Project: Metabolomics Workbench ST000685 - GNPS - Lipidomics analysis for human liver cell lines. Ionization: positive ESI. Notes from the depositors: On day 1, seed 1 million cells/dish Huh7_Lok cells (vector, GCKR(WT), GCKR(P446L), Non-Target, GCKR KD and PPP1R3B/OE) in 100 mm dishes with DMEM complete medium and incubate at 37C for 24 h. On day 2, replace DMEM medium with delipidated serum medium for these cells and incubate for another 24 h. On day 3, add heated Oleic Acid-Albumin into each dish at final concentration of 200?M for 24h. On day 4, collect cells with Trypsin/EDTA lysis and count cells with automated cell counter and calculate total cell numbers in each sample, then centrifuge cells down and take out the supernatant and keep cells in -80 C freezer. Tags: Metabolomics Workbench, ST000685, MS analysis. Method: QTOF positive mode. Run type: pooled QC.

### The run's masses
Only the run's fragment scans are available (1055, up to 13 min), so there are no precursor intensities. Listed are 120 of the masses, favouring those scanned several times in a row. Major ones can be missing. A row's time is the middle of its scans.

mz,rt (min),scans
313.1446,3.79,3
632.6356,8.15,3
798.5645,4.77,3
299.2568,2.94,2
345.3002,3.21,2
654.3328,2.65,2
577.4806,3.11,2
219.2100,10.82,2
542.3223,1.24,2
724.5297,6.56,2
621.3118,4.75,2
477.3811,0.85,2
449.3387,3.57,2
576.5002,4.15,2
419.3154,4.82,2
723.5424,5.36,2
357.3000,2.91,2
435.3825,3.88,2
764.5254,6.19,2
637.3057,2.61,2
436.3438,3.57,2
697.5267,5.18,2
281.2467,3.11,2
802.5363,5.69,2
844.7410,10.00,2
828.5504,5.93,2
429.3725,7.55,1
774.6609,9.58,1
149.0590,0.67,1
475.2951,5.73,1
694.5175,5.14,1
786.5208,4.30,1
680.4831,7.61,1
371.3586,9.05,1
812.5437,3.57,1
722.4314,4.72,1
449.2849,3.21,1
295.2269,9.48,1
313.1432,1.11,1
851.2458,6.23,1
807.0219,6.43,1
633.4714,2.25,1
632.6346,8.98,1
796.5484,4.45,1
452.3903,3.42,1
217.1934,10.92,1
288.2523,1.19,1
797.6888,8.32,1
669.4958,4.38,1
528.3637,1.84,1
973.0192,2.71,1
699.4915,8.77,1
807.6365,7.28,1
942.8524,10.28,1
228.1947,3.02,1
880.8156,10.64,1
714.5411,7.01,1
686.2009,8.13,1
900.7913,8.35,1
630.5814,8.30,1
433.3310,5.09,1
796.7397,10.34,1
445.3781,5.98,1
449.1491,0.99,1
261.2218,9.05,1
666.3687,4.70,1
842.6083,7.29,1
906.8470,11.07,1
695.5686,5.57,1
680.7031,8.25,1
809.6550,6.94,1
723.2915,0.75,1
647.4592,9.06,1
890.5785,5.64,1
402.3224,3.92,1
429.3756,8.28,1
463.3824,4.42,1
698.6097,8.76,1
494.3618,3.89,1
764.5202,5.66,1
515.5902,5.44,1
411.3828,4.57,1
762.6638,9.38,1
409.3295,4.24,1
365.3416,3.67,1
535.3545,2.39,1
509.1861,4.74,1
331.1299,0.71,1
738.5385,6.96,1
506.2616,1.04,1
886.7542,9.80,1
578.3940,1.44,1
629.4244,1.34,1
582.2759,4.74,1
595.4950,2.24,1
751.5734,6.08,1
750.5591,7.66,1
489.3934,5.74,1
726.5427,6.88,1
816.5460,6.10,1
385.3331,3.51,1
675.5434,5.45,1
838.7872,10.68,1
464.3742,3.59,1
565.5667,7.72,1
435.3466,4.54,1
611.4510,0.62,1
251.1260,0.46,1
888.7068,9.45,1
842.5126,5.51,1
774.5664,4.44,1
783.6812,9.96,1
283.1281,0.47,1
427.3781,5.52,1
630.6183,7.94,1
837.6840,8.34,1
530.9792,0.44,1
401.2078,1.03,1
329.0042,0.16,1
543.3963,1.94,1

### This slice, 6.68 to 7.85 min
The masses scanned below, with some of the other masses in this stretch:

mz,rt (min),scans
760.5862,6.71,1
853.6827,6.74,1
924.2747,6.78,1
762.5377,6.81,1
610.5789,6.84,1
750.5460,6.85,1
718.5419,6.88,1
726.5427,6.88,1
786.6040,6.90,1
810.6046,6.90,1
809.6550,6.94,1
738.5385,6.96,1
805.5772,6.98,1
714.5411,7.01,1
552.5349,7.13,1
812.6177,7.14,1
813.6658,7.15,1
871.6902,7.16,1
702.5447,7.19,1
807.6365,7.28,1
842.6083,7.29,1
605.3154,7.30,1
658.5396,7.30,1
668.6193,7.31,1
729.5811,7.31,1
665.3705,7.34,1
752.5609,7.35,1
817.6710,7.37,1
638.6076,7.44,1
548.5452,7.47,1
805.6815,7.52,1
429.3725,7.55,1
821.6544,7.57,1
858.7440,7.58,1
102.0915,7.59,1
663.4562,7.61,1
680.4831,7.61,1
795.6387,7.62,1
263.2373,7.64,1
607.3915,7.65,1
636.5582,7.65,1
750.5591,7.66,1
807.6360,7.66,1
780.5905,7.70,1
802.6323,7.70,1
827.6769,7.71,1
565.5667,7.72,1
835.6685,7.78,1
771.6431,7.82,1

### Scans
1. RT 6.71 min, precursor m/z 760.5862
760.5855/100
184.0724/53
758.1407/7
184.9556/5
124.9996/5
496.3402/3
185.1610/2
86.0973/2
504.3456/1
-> phosphatidylcholine; PC 34:1; C42H82NO8P; [M+H]+. Sum composition; the individual chains are not resolved.
Peaks: 86.0973 C5H12N+ | 124.9996 C2H6O4P+ | 184.0724 C5H15NO4P+ | 496.3402 C24H51NO7P+ | 760.5855 precursor

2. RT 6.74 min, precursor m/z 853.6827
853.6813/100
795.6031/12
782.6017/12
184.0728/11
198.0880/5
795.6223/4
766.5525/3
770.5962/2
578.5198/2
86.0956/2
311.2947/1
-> Ion formula probably C49H94N2O7P+.
Peaks: 86.0956 C5H12N+ | 184.0728 C5H15NO4P+ | 198.0880 C6H17NO4P+ | 311.2947 C20H39O2+ | 782.6017 C45H85NO7P+ (C4H9N lost) | 795.6031 C45H84N2O7P+ (C4H10 lost) | 795.6223 C47H88O7P+ (C2H6N2 lost) | 853.6813 precursor

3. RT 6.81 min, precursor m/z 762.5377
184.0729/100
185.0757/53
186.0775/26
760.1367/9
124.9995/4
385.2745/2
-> Ion formula probably C44H77NO7P+. A better scan would help confirm this. Estimated probability 0.72.
Peaks: 124.9995 C2H6O4P+ | 184.0729 C5H15NO4P+

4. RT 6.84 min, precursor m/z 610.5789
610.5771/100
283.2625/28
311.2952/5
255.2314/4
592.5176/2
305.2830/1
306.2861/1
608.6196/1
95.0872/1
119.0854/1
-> Ion formula probably C38H76NO4+. Estimated probability 0.82.
Ranked candidates for C38H76NO4 [M]+: bis(2-hexadecanoyloxyethyl)-dimethylazanium, CCCCCCCCCCCCCCCC(=O)OCC[N+](C)(C)CCOC(=O)CCCCCCCCCCCCCCC (0.36) | none of these (0.64)
Peaks: 255.2314 C16H31O2+ | 283.2625 C18H35O2+ | 305.2830 C21H37O+ | 311.2952 C20H39O2+ | 610.5771 precursor

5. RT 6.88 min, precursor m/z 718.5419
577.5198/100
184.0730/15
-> Ion formula probably C39H77NO8P+. Estimated probability 0.80. Likely class: Glycerophospholipids.
Peaks: 184.0730 C5H15NO4P+ | 577.5198 C37H69O4+ (C2H8NO4P lost)

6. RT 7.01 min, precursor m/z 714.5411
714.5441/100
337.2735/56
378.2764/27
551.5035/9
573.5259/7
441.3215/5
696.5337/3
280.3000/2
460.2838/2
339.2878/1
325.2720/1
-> Ion formula probably C40H77NO7P+.
Peaks: 337.2735 C21H37O3+ | 551.5035 C35H67O4+ (C5H10NO3P lost) | 573.5259 C38H69O3+ (C2H8NO4P lost) | 696.5337 C40H75NO6P+ (H2O lost) | 714.5441 precursor

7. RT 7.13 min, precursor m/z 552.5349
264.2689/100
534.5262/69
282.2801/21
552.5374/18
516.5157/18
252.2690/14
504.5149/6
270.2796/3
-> [M+H]+ of Cer 18:1;O2/17:0, C35H69NO3 (rule-based lipid annotation).
Peaks: 252.2690 C17H34N+ | 264.2689 C18H34N+ | 282.2801 C18H36NO+ | 504.5149 C34H66NO+ (CH4O2 lost) | 516.5157 C35H66NO+ (2 H2O lost) | 534.5262 C35H68NO2+ (H2O lost) | 552.5374 precursor

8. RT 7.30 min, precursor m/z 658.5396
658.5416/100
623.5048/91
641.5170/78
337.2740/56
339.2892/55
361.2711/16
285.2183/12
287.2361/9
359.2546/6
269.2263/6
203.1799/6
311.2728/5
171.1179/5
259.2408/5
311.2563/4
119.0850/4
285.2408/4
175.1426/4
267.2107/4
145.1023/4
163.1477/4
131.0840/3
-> diacylglycerol; DG 38:6; C41H68O5; [M+NH4]+.
Peaks: 119.0850 C9H11+ | 163.1477 C12H19+ | 203.1799 C15H23+ | 259.2408 C19H31+ | 267.2107 C20H27+ | 269.2263 C20H29+ | 285.2408 C17H33O3+ | 287.2361 C20H31O+ | 311.2563 C19H35O3+ | 311.2728 C23H35+ | 337.2740 C21H37O3+ | 339.2892 C21H39O3+ | 361.2711 C23H37O3+ | 623.5048 C41H67O4+ (H2O + NH3 lost) | 641.5170 C41H69O5+ (NH3 lost) | 658.5416 precursor

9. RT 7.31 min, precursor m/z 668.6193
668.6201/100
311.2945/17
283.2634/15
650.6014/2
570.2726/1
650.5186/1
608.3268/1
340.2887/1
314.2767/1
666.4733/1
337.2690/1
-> Ion formula C41H82NO5+; adduct and structure open. Estimated probability 0.95.
Peaks: 283.2634 C18H35O2+ | 311.2945 C20H39O2+ | 668.6201 precursor

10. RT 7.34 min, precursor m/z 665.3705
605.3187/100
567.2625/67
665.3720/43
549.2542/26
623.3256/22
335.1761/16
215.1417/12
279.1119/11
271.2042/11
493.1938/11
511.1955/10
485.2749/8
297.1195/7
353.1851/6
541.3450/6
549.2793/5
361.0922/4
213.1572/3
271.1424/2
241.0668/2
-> Level 4: C38H45FN8O2 | [M+H]+.
Peaks: 335.1761 C21H23N2O2+ | 493.1938 C29H24FN5O2+• | 511.1955 C27H24FN8O2+ (C11H22 lost) | 549.2542 C31H30FN8O+ (C7H16O lost) | 549.2793 C33H34FN6O+ (C5H12N2O lost) | 567.2625 C31H32FN8O2+ (C7H14 lost) | 605.3187 C37H40FN5O2+• | 623.3256 C35H40FN8O2+ (C3H6 lost) | 665.3720 precursor

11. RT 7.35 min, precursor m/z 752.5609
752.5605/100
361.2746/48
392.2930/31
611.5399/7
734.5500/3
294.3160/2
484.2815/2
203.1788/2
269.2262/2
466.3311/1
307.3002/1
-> [M+H]+ of PE O-38:5, C43H78NO7P. Estimated probability 0.99.
Peaks: 294.3160 C20H40N+ | 361.2746 C23H37O3+ | 484.2815 C25H43NO6P+ | 611.5399 C41H71O3+ (C2H8NO4P lost) | 734.5500 C43H77NO6P+ (H2O lost) | 752.5605 precursor

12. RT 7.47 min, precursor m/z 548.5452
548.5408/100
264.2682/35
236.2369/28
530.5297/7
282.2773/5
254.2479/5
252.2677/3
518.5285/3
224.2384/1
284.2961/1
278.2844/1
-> Tentatively the lipid Cer 36:1;O2 (C36H71NO3, [M+H-H2O]+). Estimated probability 0.64.
Peaks: 224.2384 C15H30N+ | 236.2369 C16H30N+ | 252.2677 C17H34N+ | 254.2479 C16H32NO+ | 264.2682 C18H34N+ | 282.2773 C18H36NO+ | 518.5285 C35H68NO+ (CH2O lost) | 530.5297 C36H68NO+ (H2O lost) | 548.5408 precursor

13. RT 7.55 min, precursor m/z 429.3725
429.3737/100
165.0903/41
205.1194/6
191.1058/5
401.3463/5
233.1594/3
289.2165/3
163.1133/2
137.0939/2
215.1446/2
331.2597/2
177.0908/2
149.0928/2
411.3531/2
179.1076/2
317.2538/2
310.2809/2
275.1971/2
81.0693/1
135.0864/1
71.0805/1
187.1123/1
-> Ion formula C29H49O2+; adduct and structure open. Estimated probability 0.98.
Peaks: 165.0903 C10H13O2+ | 177.0908 C11H13O2+ | 191.1058 C12H15O2+ | 289.2165 C19H29O2+ (C10H20 lost) | 429.3737 precursor

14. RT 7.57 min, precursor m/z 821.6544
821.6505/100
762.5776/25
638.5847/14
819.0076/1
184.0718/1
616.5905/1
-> Ion C46H91N2NaO6P+, likely [M+Na]+ of C46H91N2O6P; structure open. Estimated probability 0.99.
Peaks: 762.5776 C43H82NNaO6P+ (C3H9N lost) | 821.6505 precursor

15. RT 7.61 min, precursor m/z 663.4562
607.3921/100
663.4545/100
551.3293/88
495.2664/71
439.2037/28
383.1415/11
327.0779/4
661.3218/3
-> C42H63O4P, seen as [M+H]+. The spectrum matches Tris(2,4-di-tert-butylphenyl)phosphate, CC(C)(C)c1ccc(OP(=O)(Oc2ccc(C(C)(C)C)cc2C(C)(C)C)Oc2ccc(C(C)(C)C)cc2C(C)(C)C)c(C(C)(C)C)c1 (MSI level 2). A positional isomer or stereoisomer could give the same spectrum.
Peaks: 383.1415 C22H24O4P+ | 439.2037 C26H32O4P+ | 495.2664 C30H40O4P+ (C12H24 lost) | 551.3293 C34H48O4P+ (C8H16 lost) | 607.3921 C38H56O4P+ (C4H8 lost) | 663.4545 precursor

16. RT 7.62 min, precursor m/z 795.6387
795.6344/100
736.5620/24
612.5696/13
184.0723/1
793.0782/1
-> Ion C44H89N2NaO6P+, likely [M+Na]+ of C44H89N2O6P; structure open. Estimated probability 0.97.
Peaks: 736.5620 C41H80NNaO6P+ (C3H9N lost) | 795.6344 precursor

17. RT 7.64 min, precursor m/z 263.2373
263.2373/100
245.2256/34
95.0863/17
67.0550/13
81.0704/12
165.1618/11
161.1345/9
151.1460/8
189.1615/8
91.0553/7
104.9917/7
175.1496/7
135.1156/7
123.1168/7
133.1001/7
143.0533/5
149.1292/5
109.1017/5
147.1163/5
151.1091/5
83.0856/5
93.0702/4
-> Ion formula C18H31O+; adduct and structure open. Estimated probability 1.00.
Peaks: 67.0550 C5H7+ (C13H24O lost) | 81.0704 C6H9+ (C12H22O lost) | 83.0856 C6H11+ (C12H20O lost) | 93.0702 C7H9+ (C11H22O lost) | 95.0863 C7H11+ (C11H20O lost) | 109.1017 C8H13+ (C10H18O lost) | 123.1168 C9H15+ (C9H16O lost) | 133.1001 C10H13+ (C8H18O lost) | 135.1156 C10H15+ (C8H16O lost) | 147.1163 C11H15+ (C7H16O lost) | 245.2256 C18H29+ (H2O lost) | 263.2373 precursor

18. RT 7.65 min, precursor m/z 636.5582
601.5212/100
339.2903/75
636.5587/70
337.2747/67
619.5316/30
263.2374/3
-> DG 18:1_18:2, C39H70O5, [M+NH4]+; diacylglycerol by its class-specific fragments.
Peaks: 337.2747 C21H37O3+ | 339.2903 C21H39O3+ | 601.5212 C39H69O4+ (H2O + NH3 lost) | 619.5316 C39H71O5+ (NH3 lost) | 636.5587 precursor

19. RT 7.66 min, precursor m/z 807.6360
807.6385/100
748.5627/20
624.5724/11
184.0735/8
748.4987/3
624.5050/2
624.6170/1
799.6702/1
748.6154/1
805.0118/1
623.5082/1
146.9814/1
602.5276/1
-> Probably SM 40:2;O2, C45H89N2O6P, as [M+Na]+. Estimated probability 0.79.
Peaks: 624.5050 C35H72NNaO4P+ (C10H17NO2 lost) | 748.5627 C42H80NNaO6P+ (C3H9N lost) | 807.6385 precursor

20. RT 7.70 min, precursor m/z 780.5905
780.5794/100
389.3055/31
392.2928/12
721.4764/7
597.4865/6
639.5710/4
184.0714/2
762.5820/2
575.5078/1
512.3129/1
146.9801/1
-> Ion formula C45H83NO7P+; adduct and structure open. Estimated probability 1.00.
Peaks: 389.3055 C25H41O3+ | 639.5710 C43H75O3+ (C2H8NO4P lost) | 762.5820 C45H81NO6P+ (H2O lost)

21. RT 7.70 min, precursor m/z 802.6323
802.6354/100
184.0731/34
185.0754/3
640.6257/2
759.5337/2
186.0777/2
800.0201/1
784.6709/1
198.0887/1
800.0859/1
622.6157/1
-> [M+H]+ of PC 37:1, C45H88NO8P (rule-based lipid annotation). Only the total of carbons and double bonds is known.
Peaks: 184.0731 C5H15NO4P+ | 640.6257 C40H82NO4+ (C5H7O4P lost) | 802.6354 precursor

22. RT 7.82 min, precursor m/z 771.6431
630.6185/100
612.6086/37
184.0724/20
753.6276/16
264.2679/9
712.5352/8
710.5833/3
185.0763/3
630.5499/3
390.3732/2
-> Ion formula C44H88N2O6P+; adduct and structure open. Estimated probability 0.97.
Peaks: 184.0724 C5H15NO4P+ | 264.2679 C18H34N+ | 612.6086 C42H78NO+ | 630.6185 C42H80NO2+ (C2H8NO4P lost) | 753.6276 C44H86N2O5P+ (H2O lost)

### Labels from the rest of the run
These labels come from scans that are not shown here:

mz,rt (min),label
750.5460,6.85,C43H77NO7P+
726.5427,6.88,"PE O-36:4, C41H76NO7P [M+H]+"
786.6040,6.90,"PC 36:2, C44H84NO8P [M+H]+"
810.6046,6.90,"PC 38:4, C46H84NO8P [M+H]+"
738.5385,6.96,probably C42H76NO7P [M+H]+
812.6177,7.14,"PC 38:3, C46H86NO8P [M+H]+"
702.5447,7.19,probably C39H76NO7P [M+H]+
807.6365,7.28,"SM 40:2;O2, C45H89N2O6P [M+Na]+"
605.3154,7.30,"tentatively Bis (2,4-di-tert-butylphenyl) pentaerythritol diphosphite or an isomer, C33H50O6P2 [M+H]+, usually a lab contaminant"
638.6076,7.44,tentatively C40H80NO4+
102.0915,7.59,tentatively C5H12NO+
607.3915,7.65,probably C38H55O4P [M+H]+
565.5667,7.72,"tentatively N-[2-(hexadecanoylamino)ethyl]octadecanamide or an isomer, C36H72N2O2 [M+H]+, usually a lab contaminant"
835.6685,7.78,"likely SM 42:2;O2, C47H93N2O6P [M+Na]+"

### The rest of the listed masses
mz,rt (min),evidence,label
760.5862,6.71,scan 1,"PC 34:1, C42H82NO8P [M+H]+"
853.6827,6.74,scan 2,tentatively C49H94N2O7P+
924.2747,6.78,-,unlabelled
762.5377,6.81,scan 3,tentatively C44H77NO7P+
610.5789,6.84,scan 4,tentatively C38H76NO4+
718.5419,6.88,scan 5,tentatively C39H77NO8P+
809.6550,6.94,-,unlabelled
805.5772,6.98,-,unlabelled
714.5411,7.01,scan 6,tentatively C40H77NO7P+
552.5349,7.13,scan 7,"Cer 18:1;O2/17:0, C35H69NO3 [M+H]+"
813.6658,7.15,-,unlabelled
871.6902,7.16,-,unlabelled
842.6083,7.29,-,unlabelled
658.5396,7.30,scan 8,"DG 38:6, C41H68O5 [M+NH4]+"
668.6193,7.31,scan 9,C41H82NO5+
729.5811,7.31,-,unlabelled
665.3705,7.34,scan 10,probably C38H45FN8O2 [M+H]+
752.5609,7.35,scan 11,"PE O-38:5, C43H78NO7P [M+H]+"
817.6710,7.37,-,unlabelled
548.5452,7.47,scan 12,"tentatively Cer 36:1;O2, C36H71NO3 [M+H-H2O]+"
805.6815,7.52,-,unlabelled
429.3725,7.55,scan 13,C29H49O2+
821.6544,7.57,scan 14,probably C46H91N2O6P [M+Na]+
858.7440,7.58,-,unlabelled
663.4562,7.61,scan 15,"putatively Tris(2,4-di-tert-butylphenyl)phosphate, C42H63O4P [M+H]+, usually a lab contaminant"
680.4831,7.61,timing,"probably [M+NH4]+ of the molecule that gives 663.4562 (putatively Tris(2,4-di-tert-butylphenyl)phosphate), usually a lab contaminant"
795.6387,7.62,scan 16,probably C44H89N2O6P [M+Na]+
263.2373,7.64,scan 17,C18H31O+
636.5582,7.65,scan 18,"DG 18:1_18:2, C39H70O5 [M+NH4]+"
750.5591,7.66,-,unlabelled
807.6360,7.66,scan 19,"likely SM 40:2;O2, C45H89N2O6P [M+Na]+"
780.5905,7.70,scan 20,C45H83NO7P+
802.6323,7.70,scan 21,"PC 37:1, C45H88NO8P [M+H]+"
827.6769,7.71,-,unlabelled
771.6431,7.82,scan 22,C44H88N2O6P+

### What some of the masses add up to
- At 7.61 min, 2 masses probably come from one molecule, putatively Tris(2,4-di-tert-butylphenyl)phosphate (C42H63O4P), usually a lab contaminant: 663.4562 [M+H]+ and 680.4831 [M+NH4]+.